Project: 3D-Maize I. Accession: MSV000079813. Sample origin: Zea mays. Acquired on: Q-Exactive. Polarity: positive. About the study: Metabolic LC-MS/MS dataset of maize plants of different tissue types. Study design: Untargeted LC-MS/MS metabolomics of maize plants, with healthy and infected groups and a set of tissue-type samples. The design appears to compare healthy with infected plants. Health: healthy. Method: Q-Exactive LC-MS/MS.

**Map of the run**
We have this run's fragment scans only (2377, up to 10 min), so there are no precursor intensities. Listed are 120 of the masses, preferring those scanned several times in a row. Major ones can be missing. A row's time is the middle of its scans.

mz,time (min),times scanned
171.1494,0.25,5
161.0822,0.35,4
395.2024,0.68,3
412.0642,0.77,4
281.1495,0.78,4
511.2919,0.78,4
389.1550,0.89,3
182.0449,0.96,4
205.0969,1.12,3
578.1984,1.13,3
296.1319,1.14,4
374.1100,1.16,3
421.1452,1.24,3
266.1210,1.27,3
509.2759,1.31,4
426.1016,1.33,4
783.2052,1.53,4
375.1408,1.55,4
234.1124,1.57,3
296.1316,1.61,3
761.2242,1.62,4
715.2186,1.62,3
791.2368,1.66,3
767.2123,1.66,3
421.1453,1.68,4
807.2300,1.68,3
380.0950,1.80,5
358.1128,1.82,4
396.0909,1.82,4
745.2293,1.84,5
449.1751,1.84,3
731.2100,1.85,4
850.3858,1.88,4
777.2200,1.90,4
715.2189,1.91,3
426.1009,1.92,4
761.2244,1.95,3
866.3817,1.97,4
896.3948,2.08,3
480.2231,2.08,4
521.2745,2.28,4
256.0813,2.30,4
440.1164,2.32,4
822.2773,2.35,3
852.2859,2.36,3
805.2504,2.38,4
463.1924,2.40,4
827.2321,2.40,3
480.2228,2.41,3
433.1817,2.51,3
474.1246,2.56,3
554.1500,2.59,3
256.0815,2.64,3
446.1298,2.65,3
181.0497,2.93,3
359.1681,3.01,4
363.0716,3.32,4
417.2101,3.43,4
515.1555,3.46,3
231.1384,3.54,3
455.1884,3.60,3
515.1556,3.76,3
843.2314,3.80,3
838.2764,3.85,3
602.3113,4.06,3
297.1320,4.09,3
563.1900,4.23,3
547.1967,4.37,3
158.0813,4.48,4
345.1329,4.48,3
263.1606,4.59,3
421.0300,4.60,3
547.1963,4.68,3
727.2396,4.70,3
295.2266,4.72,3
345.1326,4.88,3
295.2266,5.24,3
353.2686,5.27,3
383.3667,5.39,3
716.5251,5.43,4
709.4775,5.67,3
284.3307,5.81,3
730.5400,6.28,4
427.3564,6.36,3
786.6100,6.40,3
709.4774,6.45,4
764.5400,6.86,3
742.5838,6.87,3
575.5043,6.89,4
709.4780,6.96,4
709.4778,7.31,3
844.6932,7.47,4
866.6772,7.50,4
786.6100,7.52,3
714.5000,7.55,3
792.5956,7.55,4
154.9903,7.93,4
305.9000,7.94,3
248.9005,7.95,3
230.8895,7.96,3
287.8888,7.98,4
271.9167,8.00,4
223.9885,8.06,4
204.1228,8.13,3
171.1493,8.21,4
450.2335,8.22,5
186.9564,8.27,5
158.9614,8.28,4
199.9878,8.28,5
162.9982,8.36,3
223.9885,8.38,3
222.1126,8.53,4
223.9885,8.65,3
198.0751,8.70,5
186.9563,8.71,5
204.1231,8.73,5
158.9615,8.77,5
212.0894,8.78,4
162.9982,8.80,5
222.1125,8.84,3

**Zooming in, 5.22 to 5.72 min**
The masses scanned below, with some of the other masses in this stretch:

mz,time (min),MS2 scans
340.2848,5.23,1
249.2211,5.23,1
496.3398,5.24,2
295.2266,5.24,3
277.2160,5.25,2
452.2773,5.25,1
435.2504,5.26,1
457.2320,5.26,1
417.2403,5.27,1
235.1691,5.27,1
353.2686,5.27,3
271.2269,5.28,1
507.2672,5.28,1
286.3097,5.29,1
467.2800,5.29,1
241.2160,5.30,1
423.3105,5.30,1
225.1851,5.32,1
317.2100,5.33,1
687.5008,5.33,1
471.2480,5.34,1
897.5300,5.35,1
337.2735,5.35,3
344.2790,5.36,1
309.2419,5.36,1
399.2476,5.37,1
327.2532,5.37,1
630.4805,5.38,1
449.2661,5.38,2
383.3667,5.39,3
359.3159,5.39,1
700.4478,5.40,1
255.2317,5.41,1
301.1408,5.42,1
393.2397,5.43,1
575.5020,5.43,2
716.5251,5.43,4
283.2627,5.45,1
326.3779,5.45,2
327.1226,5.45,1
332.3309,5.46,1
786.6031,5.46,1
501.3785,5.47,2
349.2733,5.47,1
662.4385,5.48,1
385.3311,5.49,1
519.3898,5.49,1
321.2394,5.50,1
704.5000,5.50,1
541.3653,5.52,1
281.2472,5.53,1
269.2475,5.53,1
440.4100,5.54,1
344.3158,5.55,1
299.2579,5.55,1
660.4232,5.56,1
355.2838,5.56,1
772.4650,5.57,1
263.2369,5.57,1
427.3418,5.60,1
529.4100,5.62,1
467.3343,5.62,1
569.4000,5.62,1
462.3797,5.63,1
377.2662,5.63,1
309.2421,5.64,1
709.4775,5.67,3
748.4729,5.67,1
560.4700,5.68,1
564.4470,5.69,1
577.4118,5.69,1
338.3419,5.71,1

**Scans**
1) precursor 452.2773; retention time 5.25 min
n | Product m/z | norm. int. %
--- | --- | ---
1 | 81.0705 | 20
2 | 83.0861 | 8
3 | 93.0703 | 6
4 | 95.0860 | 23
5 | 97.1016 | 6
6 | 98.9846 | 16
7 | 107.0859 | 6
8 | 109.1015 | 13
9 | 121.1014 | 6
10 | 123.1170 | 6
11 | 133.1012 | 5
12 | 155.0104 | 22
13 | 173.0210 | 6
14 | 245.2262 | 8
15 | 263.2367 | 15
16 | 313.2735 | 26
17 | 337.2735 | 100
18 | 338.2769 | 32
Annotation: Ion formula C21H43NO7P+; adduct and structure open.
Peaks:
  81.0705: C6H9+
  83.0861: C6H11+
  93.0703: C7H9+
  95.0860: C7H11+
  97.1016: C7H13+
  98.9846: H4O4P+
  107.0859: C8H11+
  109.1015: C8H13+
  121.1014: C9H13+
  123.1170: C9H15+
  133.1012: C10H13+
  155.0104: C3H8O5P+
  173.0210: C3H10O6P+
  245.2262: C18H29+
  263.2367: C18H31O+
  313.2735: C19H37O3+

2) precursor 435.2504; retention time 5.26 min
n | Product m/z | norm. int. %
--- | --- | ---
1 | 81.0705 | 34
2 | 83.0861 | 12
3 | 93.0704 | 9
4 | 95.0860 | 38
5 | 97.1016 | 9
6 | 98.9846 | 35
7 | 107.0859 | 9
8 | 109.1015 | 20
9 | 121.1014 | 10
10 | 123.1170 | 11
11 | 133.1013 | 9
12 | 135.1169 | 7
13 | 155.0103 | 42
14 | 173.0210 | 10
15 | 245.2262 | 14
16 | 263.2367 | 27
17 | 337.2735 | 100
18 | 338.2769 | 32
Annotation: Tentatively the lipid LPA 18:2 (C21H39O7P, [M+H]+).
Peaks:
  81.0705: C6H9+
  83.0861: C6H11+
  93.0704: C7H9+
  95.0860: C7H11+
  97.1016: C7H13+
  98.9846: H4O4P+
  107.0859: C8H11+
  109.1015: C8H13+
  121.1014: C9H13+
  123.1170: C9H15+
  133.1013: C10H13+
  135.1169: C10H15+
  155.0103: C3H8O5P+
  173.0210: C3H10O6P+
  245.2262: C18H29+
  263.2367: C18H31O+
  337.2735: C21H37O3+

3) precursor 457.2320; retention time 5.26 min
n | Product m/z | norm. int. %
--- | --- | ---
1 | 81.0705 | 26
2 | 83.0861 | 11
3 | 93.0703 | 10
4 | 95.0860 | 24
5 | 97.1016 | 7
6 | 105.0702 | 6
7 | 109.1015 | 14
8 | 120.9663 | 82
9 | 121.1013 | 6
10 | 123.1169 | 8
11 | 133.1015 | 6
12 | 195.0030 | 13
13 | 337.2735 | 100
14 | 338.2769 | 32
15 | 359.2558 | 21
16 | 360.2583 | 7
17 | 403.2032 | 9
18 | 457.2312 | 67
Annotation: Elutes with scan 2, and together they fit one molecule, C21H39O7P, as [M+H]+ there and [M+Na]+ here. So this ion is probably C21H39NaO7P+.
Peaks:
  81.0705: C6H9+
  83.0861: C6H11+
  93.0703: C7H9+
  95.0860: C7H11+
  97.1016: C7H13+
  105.0702: C8H9+
  109.1015: C8H13+
  121.1013: C9H13+
  123.1169: C9H15+
  133.1015: C10H13+
  195.0030: C3H9NaO6P+
  337.2735: C19H38NaO3+
  359.2558: C21H36NaO3+
  457.2312: C21H39NaO7P+ precursor

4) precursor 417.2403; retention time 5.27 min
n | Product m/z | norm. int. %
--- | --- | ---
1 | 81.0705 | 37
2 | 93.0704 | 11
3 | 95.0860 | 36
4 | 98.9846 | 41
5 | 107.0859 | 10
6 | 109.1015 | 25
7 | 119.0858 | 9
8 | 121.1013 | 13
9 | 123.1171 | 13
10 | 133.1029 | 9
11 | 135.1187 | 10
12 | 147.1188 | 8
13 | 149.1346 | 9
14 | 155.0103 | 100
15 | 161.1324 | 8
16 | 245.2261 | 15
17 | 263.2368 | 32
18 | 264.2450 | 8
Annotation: Elutes with scan 2, and the two masses fit one molecule, C21H39O7P, as [M+H]+ there and [M+H-H2O]+ here. So this ion is probably C21H38O6P+.
Peaks:
  81.0705: C6H9+
  93.0704: C7H9+
  95.0860: C7H11+
  98.9846: H4O4P+
  107.0859: C8H11+
  109.1015: C8H13+
  119.0858: C9H11+
  121.1013: C9H13+
  123.1171: C9H15+
  155.0103: C3H8O5P+
  161.1324: C12H17+
  245.2261: C18H29+
  263.2368: C18H31O+
Chance of each structure for C21H37O6P [M+H]+:
  CPA(18:2(9Z,12Z)/0:0), CCCCCC=CCC=CCCCCCCCC(=O)OCC1COP(=O)(O)O1, p=43%
  something else, p=57%

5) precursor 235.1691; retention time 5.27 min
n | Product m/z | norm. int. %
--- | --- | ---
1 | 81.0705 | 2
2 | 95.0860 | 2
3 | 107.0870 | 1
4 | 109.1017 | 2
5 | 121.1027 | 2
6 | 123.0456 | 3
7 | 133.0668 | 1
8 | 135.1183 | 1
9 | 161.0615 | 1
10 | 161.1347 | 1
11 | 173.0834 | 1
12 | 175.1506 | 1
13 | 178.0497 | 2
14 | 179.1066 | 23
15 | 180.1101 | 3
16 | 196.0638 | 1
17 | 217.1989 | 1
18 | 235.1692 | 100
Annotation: Likely formula C15H22O2 ([M+H]+, ion C15H23O2+).
Peaks:
  81.0705: C6H9+
  95.0860: C7H11+
  109.1017: C8H13+
  179.1066: C11H15O2+
  235.1692: C15H23O2+ precursor
Chance of each structure for C15H22O2 [M+H]+:
  CCc1ccc(C(=O)OC(CC)C(C)C)cc1, p=19%
  something else, p=81%

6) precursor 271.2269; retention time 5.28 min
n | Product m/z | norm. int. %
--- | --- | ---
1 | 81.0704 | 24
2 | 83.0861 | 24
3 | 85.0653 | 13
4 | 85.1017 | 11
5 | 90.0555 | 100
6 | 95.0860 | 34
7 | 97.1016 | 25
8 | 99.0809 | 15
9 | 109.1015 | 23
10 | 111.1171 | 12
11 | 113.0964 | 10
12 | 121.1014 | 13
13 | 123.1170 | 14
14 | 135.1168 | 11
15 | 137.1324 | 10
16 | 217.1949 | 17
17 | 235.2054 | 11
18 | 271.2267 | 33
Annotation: Likely formula C16H30O3 ([M+H]+, ion C16H31O3+).
Peaks:
  81.0704: C6H9+
  83.0861: C6H11+
  85.0653: C5H9O+
  85.1017: C6H13+
  95.0860: C7H11+
  97.1016: C7H13+
  99.0809: C6H11O+
  109.1015: C8H13+
  111.1171: C8H15+
  113.0964: C7H13O+
  121.1014: C9H13+
  123.1170: C9H15+
  135.1168: C10H15+
  137.1324: C10H17+
  217.1949: C16H25+
  235.2054: C16H27O+
  271.2267: C16H31O3+ precursor

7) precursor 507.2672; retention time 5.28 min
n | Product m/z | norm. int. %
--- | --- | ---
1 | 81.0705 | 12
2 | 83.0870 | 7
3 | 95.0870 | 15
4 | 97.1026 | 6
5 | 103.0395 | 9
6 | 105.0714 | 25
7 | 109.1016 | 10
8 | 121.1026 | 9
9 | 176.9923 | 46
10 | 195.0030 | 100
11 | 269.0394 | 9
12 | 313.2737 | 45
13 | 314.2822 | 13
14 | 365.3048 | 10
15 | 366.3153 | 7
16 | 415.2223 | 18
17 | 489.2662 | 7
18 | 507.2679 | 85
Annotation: Probably LPG 16:0, C22H45O9P, as [M+Na]+.
Peaks:
  81.0705: C6H9+
  103.0395: C4H7O3+
  109.1016: C8H13+
  176.9923: C3H7NaO5P+
  195.0030: C3H9NaO6P+
  313.2737: C19H37O3+
  365.3048: C21H42NaO3+
  415.2223: C19H37NaO6P+
  507.2679: C22H45NaO9P+ precursor

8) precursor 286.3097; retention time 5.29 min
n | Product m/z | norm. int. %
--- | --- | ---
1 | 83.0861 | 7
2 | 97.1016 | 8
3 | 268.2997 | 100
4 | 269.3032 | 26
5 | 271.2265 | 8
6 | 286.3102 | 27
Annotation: Tentatively 1-aminooctadecan-4-ol, CCCCCCCCCCCCCCC(O)CCCN or a related isomer (C18H39NO, [M+H]+).
Peaks:
  83.0861: C6H11+
  97.1016: C7H13+
  268.2997: C18H38N+
  286.3102: C18H40NO+ precursor

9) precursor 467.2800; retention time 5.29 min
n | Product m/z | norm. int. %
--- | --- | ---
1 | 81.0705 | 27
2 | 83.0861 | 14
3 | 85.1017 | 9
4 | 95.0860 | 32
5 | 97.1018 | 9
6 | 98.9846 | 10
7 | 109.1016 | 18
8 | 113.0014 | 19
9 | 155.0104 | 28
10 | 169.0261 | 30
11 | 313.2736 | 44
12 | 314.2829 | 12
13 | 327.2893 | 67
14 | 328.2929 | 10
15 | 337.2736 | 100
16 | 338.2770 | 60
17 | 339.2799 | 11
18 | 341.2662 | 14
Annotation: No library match. Formula: undetermined. Low-mass fragments fit 109.1016 C8H13+, 97.1018 C7H13+, 95.0860 C7H11+, 85.1017 C6H13+, 83.0861 C6H11+, 81.0705 C6H9+.

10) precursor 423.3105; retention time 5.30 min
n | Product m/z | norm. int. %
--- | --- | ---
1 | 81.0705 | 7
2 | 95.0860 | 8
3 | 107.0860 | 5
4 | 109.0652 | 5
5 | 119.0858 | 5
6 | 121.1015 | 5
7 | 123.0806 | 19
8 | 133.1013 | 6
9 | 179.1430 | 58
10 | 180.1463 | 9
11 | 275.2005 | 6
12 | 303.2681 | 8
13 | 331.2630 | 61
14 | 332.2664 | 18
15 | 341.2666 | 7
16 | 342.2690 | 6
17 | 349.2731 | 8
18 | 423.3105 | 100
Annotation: Likely formula C25H42O5 ([M+H]+, ion C25H43O5+).
Peaks:
  81.0705: C6H9+
  95.0860: C7H11+
  107.0860: C8H11+
  109.0652: C7H9O+
  119.0858: C9H11+
  121.1015: C9H13+
  123.0806: C8H11O+
  133.1013: C10H13+
  179.1430: C12H19O+
  275.2005: C18H27O2+
  303.2681: C21H35O+
  331.2630: C22H35O2+
  349.2731: C22H37O3+
  423.3105: C25H43O5+ precursor
Chance of each structure for C25H42O5 [M+H]+:
  CCCCCc1oc(C=CCCCCCCCCC(=O)OCC(O)CO)c(C)c1C (in silico), p=16%
  something else, p=84%

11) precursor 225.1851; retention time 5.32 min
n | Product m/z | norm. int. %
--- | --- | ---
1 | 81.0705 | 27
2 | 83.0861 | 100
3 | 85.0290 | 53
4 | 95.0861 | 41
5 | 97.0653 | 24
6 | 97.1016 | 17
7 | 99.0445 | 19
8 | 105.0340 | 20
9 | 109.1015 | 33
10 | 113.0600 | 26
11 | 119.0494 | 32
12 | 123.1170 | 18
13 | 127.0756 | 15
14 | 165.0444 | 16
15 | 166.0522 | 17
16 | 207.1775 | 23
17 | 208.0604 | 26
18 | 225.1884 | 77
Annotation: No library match. Tentative formulas, best first: C14H25O2+, score 0.90. Assuming C14H25O2+: assigned product ions: 127.0756 C7H11O2+, 123.1170 C9H15+, 113.0600 C6H9O2+, 109.1015 C8H13+, 99.0445 C5H7O2+, 97.1016 C7H13+, 97.0653 C6H9O+, 95.0861 C7H11+, 85.0290 C4H5O2+, 83.0861 C6H11+, 81.0705 C6H9+.

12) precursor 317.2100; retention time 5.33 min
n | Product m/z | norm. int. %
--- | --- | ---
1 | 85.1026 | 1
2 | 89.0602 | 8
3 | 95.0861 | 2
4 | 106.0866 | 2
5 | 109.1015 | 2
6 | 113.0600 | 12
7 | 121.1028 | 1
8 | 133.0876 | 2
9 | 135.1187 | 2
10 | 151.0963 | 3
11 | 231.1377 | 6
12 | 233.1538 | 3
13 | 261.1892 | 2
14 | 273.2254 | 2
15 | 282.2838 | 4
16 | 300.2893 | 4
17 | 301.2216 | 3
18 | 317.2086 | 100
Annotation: Best ion formula, uncertain: C18H30NaO3+. A better scan would help confirm this.

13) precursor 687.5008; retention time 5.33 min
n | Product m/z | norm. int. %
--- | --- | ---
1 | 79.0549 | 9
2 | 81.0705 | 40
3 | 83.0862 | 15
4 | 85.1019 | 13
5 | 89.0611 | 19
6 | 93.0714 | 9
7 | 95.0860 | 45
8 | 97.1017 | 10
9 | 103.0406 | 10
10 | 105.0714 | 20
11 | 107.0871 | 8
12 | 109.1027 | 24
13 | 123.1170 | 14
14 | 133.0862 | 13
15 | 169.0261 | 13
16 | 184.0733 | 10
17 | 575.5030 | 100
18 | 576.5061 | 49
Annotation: Likely formula C38H71O8P ([M+H]+, ion C38H72O8P+). Class: Glycerophospholipids.
Peaks:
  79.0549: C6H7+
  81.0705: C6H9+
  83.0862: C6H11+
  85.1019: C6H13+
  95.0860: C7H11+
  97.1017: C7H13+
  123.1170: C9H15+
  169.0261: C4H10O5P+
  575.5030: C37H67O4+
Chance of each structure for C38H71O8P [M+H]+:
  CCCCCC=CCC=CCCCCCCCC(=O)OC(COC(=O)CCCCCCCCCCCCCCC)COP(=O)(O)OC, p=21%
  CCCCCCCC=CCCCCCCCC(=O)OCC(COP(=O)(O)OC)OC(=O)CCCCCCCC=CCCCCCCC, p=5%
  something else, p=74%

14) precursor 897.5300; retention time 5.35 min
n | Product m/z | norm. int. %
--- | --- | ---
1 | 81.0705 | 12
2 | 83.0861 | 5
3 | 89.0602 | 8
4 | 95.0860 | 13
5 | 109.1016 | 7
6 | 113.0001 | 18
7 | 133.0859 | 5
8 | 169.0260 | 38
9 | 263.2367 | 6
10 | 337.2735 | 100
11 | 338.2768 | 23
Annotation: Best ion formula, uncertain: C44H83O14P2+. This ion alone may not settle the call.
Peaks:
  81.0705: C6H9+
  83.0861: C6H11+
  89.0602: C4H9O2+
  95.0860: C7H11+
  109.1016: C8H13+
  113.0001: CH6O4P+
  133.0859: C6H13O3+
  169.0260: C4H10O5P+
  263.2367: C18H31O+
  337.2735: C21H37O3+

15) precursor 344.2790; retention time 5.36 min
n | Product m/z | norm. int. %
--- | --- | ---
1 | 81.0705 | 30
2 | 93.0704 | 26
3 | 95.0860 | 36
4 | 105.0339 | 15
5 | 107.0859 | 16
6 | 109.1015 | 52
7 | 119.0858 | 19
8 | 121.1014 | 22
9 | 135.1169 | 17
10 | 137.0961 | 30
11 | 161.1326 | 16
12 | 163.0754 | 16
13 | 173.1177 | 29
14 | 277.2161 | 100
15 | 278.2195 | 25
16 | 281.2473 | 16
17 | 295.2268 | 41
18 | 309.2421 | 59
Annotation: Likely formula C19H34O4 ([M+NH4]+, ion C19H38NO4+).
Peaks:
  81.0705: C6H9+
  93.0704: C7H9+
  95.0860: C7H11+
  105.0339: C7H5O+
  107.0859: C8H11+
  109.1015: C8H13+
  119.0858: C9H11+
  121.1014: C9H13+
  135.1169: C10H15+
  137.0961: C9H13O+
  161.1326: C12H17+
  163.0754: C10H11O2+
  173.1177: C9H17O3+
  277.2161: C18H29O2+
  281.2473: C18H33O2+
  295.2268: C18H31O3+
  309.2421: C19H33O3+

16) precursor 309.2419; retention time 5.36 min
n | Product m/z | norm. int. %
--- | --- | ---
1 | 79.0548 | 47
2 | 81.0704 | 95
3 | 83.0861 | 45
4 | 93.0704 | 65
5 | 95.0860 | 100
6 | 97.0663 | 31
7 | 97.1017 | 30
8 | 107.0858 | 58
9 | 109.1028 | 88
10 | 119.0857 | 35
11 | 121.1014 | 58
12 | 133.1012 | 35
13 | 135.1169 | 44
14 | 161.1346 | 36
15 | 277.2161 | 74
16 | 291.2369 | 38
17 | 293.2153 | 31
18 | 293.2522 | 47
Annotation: Elutes with scan 15, and together they fit one molecule, C19H34O4, as [M+NH4]+ there and [M+H-H2O]+ here. Without that clue: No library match. Formula: undetermined. Mass differences fit CH4O to 277.2161. Low-mass fragments fit 135.1169 C10H15+, 133.1012 C10H13+, 121.1014 C9H13+, 119.0857 C9H11+, 107.0858 C8H11+, 97.1017 C7H13+, 95.0860 C7H11+, 93.0704 C7H9+, 83.0861 C6H11+, 81.0704 C6H9+, 79.0548 C6H7+.

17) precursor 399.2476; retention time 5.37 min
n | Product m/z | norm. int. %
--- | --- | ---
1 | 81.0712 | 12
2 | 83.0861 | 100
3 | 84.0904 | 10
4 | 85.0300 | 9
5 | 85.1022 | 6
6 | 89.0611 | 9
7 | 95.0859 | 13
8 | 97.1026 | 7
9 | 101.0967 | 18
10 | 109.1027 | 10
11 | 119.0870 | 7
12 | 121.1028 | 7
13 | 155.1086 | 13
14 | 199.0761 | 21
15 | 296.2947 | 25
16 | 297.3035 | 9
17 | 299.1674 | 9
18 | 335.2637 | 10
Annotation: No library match. Formula: undetermined. Low-mass fragments fit 101.0967 C6H13O+, 95.0859 C7H11+, 85.1022 C6H13+, 83.0861 C6H11+.

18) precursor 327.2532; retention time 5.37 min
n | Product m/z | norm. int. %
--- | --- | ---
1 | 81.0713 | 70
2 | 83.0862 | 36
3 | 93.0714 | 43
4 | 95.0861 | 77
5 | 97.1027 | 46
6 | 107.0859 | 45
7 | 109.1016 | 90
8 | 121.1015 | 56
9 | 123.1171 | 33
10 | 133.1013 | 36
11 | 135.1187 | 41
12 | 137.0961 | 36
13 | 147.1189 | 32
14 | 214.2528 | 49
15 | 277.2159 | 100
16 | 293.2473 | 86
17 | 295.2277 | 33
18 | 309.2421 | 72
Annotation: Elutes with scan 15, and the two masses fit one molecule, C19H34O4, as [M+NH4]+ there and [M+H]+ here. So this ion is probably C19H35O4+.
Peaks:
  83.0862: C6H11+
  95.0861: C7H11+
  107.0859: C8H11+
  109.1016: C8H13+
  121.1015: C9H13+
  123.1171: C9H15+
  133.1013: C10H13+
  137.0961: C9H13O+
  277.2159: C18H29O2+
  295.2277: C18H31O3+
  309.2421: C19H33O3+

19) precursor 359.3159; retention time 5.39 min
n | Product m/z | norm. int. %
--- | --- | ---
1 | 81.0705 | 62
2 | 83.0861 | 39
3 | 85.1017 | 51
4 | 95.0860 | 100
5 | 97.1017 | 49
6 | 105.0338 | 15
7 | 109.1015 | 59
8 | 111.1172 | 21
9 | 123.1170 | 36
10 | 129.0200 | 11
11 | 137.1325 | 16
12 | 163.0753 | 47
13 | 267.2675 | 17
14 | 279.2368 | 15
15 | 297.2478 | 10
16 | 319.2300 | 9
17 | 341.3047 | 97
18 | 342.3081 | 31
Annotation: C21H42O4, [M+H]+: MG 18:0 or an isomer (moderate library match).
Peaks:
  81.0705: C6H9+
  83.0861: C6H11+
  85.1017: C6H13+
  95.0860: C7H11+
  97.1017: C7H13+
  109.1015: C8H13+
  111.1172: C8H15+
  123.1170: C9H15+
  137.1325: C10H17+
  341.3047: C21H41O3+

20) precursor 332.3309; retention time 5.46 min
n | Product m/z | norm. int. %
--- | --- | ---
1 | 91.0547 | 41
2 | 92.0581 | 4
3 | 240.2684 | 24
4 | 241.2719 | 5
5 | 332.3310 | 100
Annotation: Ion formula C23H42N+; adduct and structure open.
Peaks:
  91.0547: C7H7+
  240.2684: C16H34N+
  332.3310: C23H42N+ precursor

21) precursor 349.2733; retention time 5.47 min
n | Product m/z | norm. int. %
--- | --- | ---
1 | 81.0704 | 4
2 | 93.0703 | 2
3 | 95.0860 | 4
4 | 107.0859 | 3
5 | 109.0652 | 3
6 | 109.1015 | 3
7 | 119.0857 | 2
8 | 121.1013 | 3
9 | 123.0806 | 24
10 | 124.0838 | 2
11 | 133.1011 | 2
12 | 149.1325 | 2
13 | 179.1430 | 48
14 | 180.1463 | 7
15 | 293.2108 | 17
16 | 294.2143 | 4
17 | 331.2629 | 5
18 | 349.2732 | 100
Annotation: Ion formula C22H37O3+; adduct and structure open.
Peaks:
  81.0704: C6H9+
  93.0703: C7H9+
  95.0860: C7H11+
  107.0859: C8H11+
  109.0652: C7H9O+
  109.1015: C8H13+
  119.0857: C9H11+
  121.1013: C9H13+
  123.0806: C8H11O+
  133.1011: C10H13+
  149.1325: C11H17+
  179.1430: C12H19O+
  293.2108: C18H29O3+
  331.2629: C22H35O2+
  349.2732: C22H37O3+ precursor

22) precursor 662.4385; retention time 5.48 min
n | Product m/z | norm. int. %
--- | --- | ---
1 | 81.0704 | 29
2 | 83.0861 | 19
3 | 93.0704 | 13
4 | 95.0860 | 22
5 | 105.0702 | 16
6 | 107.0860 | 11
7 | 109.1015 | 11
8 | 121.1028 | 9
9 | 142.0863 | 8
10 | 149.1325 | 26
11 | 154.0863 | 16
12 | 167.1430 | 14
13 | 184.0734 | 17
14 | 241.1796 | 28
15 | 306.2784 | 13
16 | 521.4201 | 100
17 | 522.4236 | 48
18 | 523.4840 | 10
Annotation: Ion formula C34H65NO9P+; adduct and structure open.
Peaks:
  81.0704: C6H9+
  83.0861: C6H11+
  93.0704: C7H9+
  95.0860: C7H11+
  105.0702: C8H9+
  107.0860: C8H11+
  109.1015: C8H13+
  142.0863: C7H12NO2+
  149.1325: C11H17+
  154.0863: C8H12NO2+
  167.1430: C11H19O+
  184.0734: C5H15NO4P+
  241.1796: C14H25O3+
  306.2784: C20H36NO+
  521.4201: C32H57O5+

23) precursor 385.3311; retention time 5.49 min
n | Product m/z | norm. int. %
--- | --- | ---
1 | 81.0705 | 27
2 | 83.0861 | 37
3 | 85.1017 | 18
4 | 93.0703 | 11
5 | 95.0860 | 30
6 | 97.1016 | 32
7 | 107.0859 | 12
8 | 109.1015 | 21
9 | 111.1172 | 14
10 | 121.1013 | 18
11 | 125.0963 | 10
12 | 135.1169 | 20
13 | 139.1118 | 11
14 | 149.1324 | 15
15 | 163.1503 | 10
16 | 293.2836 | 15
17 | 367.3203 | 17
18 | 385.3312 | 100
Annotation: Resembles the [M+H]+ spectrum of Lactobacillic acid (CCCCCCC1CC1CCCCCCCCCC(=O)O, m/z 297.2788); the precursor differs by +C4H8O2. Likely C23H44O4, observed as [M+H]+. The formula is firmer than the structure.
Peaks:
  81.0705: C6H9+
  83.0861: C6H11+
  85.1017: C6H13+
  93.0703: C7H9+
  95.0860: C7H11+
  97.1016: C7H13+
  107.0859: C8H11+
  109.1015: C8H13+
  111.1172: C8H15+
  121.1013: C9H13+
  125.0963: C8H13O+
  135.1169: C10H15+
  139.1118: C9H15O+
  149.1324: C11H17+
  367.3203: C23H43O3+
  385.3312: C23H45O4+ precursor

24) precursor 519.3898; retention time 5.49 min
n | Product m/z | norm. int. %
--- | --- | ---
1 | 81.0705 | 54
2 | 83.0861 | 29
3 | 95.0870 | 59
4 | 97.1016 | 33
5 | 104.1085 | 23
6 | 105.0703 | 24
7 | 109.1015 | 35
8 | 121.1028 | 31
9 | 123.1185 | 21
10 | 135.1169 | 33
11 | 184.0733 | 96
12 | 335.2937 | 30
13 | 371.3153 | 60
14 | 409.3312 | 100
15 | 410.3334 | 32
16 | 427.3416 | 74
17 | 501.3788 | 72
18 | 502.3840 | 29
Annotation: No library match. Formula: undetermined. Low-mass fragments fit 135.1169 C10H15+, 109.1015 C8H13+, 105.0703 C8H9+, 97.1016 C7H13+, 83.0861 C6H11+, 81.0705 C6H9+.

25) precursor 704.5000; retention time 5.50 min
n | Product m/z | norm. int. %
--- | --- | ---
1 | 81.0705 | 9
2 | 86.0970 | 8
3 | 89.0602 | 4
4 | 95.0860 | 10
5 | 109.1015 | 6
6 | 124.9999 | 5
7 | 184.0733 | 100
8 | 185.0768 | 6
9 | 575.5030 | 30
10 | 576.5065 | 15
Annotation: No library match. Formula: undetermined. Low-mass fragments fit 109.1015 C8H13+, 95.0860 C7H11+, 86.0970 C5H12N+, 81.0705 C6H9+.

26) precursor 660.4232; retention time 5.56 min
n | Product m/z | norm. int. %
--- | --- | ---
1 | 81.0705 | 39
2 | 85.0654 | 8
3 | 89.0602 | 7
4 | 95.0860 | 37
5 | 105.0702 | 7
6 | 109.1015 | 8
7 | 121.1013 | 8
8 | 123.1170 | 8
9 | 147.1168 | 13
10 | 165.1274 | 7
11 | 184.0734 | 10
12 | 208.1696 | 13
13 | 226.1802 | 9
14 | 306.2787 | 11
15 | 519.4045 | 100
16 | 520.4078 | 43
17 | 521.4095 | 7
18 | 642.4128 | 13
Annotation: Ion formula C34H63NO9P+; adduct and structure open. Class: Glycerophospholipids.
Peaks:
  81.0705: C6H9+
  85.0654: C5H9O+
  95.0860: C7H11+
  105.0702: C8H9+
  109.1015: C8H13+
  121.1013: C9H13+
  123.1170: C9H15+
  147.1168: C11H15+
  165.1274: C11H17O+
  184.0734: C5H15NO4P+
  208.1696: C13H22NO+
  226.1802: C13H24NO2+
  306.2787: C20H36NO+
  519.4045: C32H55O5+
  642.4128: C34H61NO8P+

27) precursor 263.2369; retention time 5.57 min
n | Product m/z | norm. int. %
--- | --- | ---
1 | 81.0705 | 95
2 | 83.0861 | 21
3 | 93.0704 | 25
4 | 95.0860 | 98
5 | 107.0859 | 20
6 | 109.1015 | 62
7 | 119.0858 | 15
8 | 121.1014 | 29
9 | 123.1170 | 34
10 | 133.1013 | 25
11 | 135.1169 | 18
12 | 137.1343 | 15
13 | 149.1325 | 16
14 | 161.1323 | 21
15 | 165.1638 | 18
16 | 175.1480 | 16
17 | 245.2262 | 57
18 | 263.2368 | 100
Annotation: Ion formula C18H31O+; adduct and structure open.
Peaks:
  81.0705: C6H9+
  83.0861: C6H11+
  93.0704: C7H9+
  95.0860: C7H11+
  107.0859: C8H11+
  109.1015: C8H13+
  119.0858: C9H11+
  121.1014: C9H13+
  123.1170: C9H15+
  133.1013: C10H13+
  135.1169: C10H15+
  149.1325: C11H17+
  161.1323: C12H17+
  165.1638: C12H21+
  175.1480: C13H19+
  245.2262: C18H29+
  263.2368: C18H31O+ precursor

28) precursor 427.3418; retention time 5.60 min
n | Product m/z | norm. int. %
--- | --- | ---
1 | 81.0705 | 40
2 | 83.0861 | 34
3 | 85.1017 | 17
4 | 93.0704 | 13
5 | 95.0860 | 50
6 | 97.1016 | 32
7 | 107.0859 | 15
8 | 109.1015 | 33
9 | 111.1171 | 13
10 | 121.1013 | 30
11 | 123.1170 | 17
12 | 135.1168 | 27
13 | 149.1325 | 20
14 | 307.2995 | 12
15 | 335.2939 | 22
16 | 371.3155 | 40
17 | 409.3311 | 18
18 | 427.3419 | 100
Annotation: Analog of MG 18:1; mass difference +70.0419, +C4H6O. So [M+H]+ of C25H46O5. The scaffold is a hypothesis.
Peaks:
  81.0705: C6H9+
  83.0861: C6H11+
  85.1017: C6H13+
  93.0704: C7H9+
  95.0860: C7H11+
  97.1016: C7H13+
  107.0859: C8H11+
  109.1015: C8H13+
  111.1171: C8H15+
  121.1013: C9H13+
  123.1170: C9H15+
  135.1168: C10H15+
  149.1325: C11H17+
  335.2939: C22H39O2+
  409.3311: C25H45O4+
  427.3419: C25H47O5+ precursor

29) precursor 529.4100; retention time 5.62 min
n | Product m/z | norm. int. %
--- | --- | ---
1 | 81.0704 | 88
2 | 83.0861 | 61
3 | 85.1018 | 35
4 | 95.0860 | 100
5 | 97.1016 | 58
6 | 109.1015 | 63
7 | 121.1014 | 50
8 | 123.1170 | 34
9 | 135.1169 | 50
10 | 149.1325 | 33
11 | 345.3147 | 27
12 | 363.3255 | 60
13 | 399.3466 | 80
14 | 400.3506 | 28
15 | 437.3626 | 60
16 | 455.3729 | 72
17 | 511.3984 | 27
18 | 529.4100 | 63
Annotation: Best ion formula, uncertain: C30H57O7+.
Peaks:
  81.0704: C6H9+
  83.0861: C6H11+
  85.1018: C6H13+
  95.0860: C7H11+
  97.1016: C7H13+
  109.1015: C8H13+
  121.1014: C9H13+
  123.1170: C9H15+
  135.1169: C10H15+
  149.1325: C11H17+
  363.3255: C24H43O2+
  399.3466: C24H47O4+
  437.3626: C27H49O4+
  455.3729: C27H51O5+
  511.3984: C30H55O6+
  529.4100: C30H57O7+ precursor

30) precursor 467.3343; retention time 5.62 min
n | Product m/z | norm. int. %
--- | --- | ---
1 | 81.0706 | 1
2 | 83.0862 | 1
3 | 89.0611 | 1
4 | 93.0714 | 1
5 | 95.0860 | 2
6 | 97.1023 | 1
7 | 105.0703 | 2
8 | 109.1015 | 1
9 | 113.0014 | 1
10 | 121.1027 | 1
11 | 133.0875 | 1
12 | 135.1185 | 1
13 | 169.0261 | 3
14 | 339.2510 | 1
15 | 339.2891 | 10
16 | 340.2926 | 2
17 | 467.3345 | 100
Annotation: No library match. Formula: undetermined. Low-mass fragments fit 109.1015 C8H13+, 105.0703 C8H9+, 97.1023 C7H13+, 95.0860 C7H11+, 83.0862 C6H11+, 81.0706 C6H9+.

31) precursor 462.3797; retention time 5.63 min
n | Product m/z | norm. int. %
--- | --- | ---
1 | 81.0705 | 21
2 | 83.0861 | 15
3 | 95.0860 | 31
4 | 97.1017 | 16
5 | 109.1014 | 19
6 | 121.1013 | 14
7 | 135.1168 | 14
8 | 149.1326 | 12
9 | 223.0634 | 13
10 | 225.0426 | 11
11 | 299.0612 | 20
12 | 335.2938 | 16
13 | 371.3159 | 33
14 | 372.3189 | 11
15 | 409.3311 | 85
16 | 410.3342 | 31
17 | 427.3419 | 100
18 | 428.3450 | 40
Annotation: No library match. Formula: undetermined. Mass differences fit C3H9NO2 to 371.3159. Low-mass fragments fit 149.1326 C11H17+, 135.1168 C10H15+, 121.1013 C9H13+, 109.1014 C8H13+, 97.1017 C7H13+, 95.0860 C7H11+, 83.0861 C6H11+, 81.0705 C6H9+.

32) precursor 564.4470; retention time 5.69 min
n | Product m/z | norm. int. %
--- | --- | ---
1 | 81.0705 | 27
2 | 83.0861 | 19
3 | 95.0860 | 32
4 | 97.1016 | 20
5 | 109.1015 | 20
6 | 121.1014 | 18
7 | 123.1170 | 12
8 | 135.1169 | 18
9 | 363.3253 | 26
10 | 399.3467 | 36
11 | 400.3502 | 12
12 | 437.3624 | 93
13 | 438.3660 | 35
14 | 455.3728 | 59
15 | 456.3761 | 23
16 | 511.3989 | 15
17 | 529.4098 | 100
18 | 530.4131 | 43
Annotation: Tentatively bis(2,3-dihydroxypropyl) tetracosanedioate, O=C(CCCCCCCCCCCCCCCCCCCCCCC(=O)OCC(O)CO)OCC(O)CO or a related isomer (C30H58O8, [M+NH4]+).
Peaks:
  81.0705: C6H9+
  83.0861: C6H11+
  95.0860: C7H11+
  97.1016: C7H13+
  109.1015: C8H13+
  121.1014: C9H13+
  123.1170: C9H15+
  135.1169: C10H15+
  399.3467: C24H47O4+
  437.3624: C27H49O4+
  455.3728: C27H51O5+
  511.3989: C30H55O6+
  529.4098: C30H57O7+
Chance of each structure for C30H58O8 [M+NH4]+:
  bis(2,3-dihydroxypropyl) tetracosanedioate, O=C(CCCCCCCCCCCCCCCCCCCCCCC(=O)OCC(O)CO)OCC(O)CO, p=35%
  O=C(CCCCCCCCCCCCCCCCCCCCCCC(=O)OC(CO)CO)OC(CO)CO (in silico), p=3%
  something else, p=62%

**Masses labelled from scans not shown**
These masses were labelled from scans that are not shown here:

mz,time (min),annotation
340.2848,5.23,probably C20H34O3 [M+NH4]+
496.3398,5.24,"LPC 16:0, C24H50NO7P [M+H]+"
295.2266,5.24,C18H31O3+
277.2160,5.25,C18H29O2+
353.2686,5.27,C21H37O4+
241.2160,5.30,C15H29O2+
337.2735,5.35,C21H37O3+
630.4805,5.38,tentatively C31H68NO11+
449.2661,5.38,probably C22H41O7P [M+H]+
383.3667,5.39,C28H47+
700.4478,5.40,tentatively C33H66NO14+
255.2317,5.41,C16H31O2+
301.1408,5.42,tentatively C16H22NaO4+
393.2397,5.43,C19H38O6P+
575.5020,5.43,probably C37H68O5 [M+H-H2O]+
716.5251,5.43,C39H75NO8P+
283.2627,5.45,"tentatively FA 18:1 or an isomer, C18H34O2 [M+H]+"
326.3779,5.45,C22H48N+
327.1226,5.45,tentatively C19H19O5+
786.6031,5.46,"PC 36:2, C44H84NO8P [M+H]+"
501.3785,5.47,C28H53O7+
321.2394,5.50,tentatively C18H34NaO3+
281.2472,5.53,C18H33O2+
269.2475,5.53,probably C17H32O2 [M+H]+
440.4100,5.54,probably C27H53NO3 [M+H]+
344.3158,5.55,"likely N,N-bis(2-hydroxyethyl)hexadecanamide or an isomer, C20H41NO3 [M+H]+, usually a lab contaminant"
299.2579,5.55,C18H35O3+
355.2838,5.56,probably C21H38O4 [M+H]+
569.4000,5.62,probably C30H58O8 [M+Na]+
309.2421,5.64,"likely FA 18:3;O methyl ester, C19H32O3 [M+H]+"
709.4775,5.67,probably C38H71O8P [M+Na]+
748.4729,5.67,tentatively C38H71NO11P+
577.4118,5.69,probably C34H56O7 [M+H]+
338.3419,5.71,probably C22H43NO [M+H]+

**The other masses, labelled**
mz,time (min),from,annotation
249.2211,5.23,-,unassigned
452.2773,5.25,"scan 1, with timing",probably [M+NH4]+ of the molecule that gives 435.2504 (tentatively LPA 18:2)
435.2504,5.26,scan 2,"tentatively LPA 18:2, C21H39O7P [M+H]+"
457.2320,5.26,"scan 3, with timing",probably [M+Na]+ of the molecule that gives 435.2504 (tentatively LPA 18:2)
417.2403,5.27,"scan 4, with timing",probably [M+H-H2O]+ of the molecule that gives 435.2504 (tentatively LPA 18:2)
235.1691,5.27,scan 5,probably C15H22O2 [M+H]+
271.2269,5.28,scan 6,probably C16H30O3 [M+H]+
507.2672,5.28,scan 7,"likely LPG 16:0, C22H45O9P [M+Na]+"
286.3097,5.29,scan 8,"tentatively 1-aminooctadecan-4-ol or an isomer, C18H39NO [M+H]+"
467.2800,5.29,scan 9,unassigned
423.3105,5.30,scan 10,probably C25H42O5 [M+H]+
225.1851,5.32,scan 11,unassigned
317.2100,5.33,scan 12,tentatively C18H30NaO3+
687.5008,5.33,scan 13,probably C38H71O8P [M+H]+
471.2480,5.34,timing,probably [M+Na]+ of the molecule that gives 449.2661 (C22H41O7P)
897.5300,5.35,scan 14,tentatively C44H83O14P2+
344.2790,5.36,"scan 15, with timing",probably [M+NH4]+ of the molecule that gives 327.2532 (C19H34O4)
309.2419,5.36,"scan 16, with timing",probably [M+H-H2O]+ of the molecule that gives 327.2532 (C19H34O4)
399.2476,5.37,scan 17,unassigned
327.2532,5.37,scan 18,probably C19H34O4 [M+H]+
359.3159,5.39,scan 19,"tentatively MG 18:0 or an isomer, C21H42O4 [M+H]+"
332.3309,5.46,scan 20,C23H42N+
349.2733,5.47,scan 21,C22H37O3+
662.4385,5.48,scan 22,C34H65NO9P+
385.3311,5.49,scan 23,probably C23H44O4 [M+H]+
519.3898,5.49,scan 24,unassigned
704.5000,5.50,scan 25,unassigned
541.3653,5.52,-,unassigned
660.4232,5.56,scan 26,C34H63NO9P+
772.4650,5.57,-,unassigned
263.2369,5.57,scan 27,C18H31O+
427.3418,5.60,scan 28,probably C25H46O5 [M+H]+
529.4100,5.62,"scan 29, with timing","probably [M+H-H2O]+ of the molecule that gives 564.4470 (tentatively bis(2,3-dihydroxypropyl) tetracosanedioate or an isomer)"
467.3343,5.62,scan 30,unassigned
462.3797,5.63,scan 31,unassigned
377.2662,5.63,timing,probably [M+Na]+ of the molecule that gives 355.2838 (C21H38O4)
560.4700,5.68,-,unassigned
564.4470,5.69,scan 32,"tentatively bis(2,3-dihydroxypropyl) tetracosanedioate or an isomer, C30H58O8 [M+NH4]+"

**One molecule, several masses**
- At 5.26 min, 4 masses probably come from one molecule, tentatively LPA 18:2 (C21H39O7P): 435.2504 [M+H]+, 457.2320 [M+Na]+, 452.2773 [M+NH4]+ and 417.2403 [M+H-H2O]+.
- At 5.37 min, 3 masses probably come from one molecule, C19H34O4: 327.2532 [M+H]+, 344.2790 [M+NH4]+ and 309.2419 [M+H-H2O]+.
- At 5.38 min, 2 masses probably come from one molecule, C22H41O7P: 449.2661 [M+H]+ and 471.2480 [M+Na]+.
- At 5.56 min, 2 masses probably come from one molecule, C21H38O4: 355.2838 [M+H]+ and 377.2662 [M+Na]+.
- At 5.69 min, 2 masses probably come from one molecule, tentatively bis(2,3-dihydroxypropyl) tetracosanedioate or an isomer (C30H58O8): 564.4470 [M+NH4]+ and 529.4100 [M+H-H2O]+.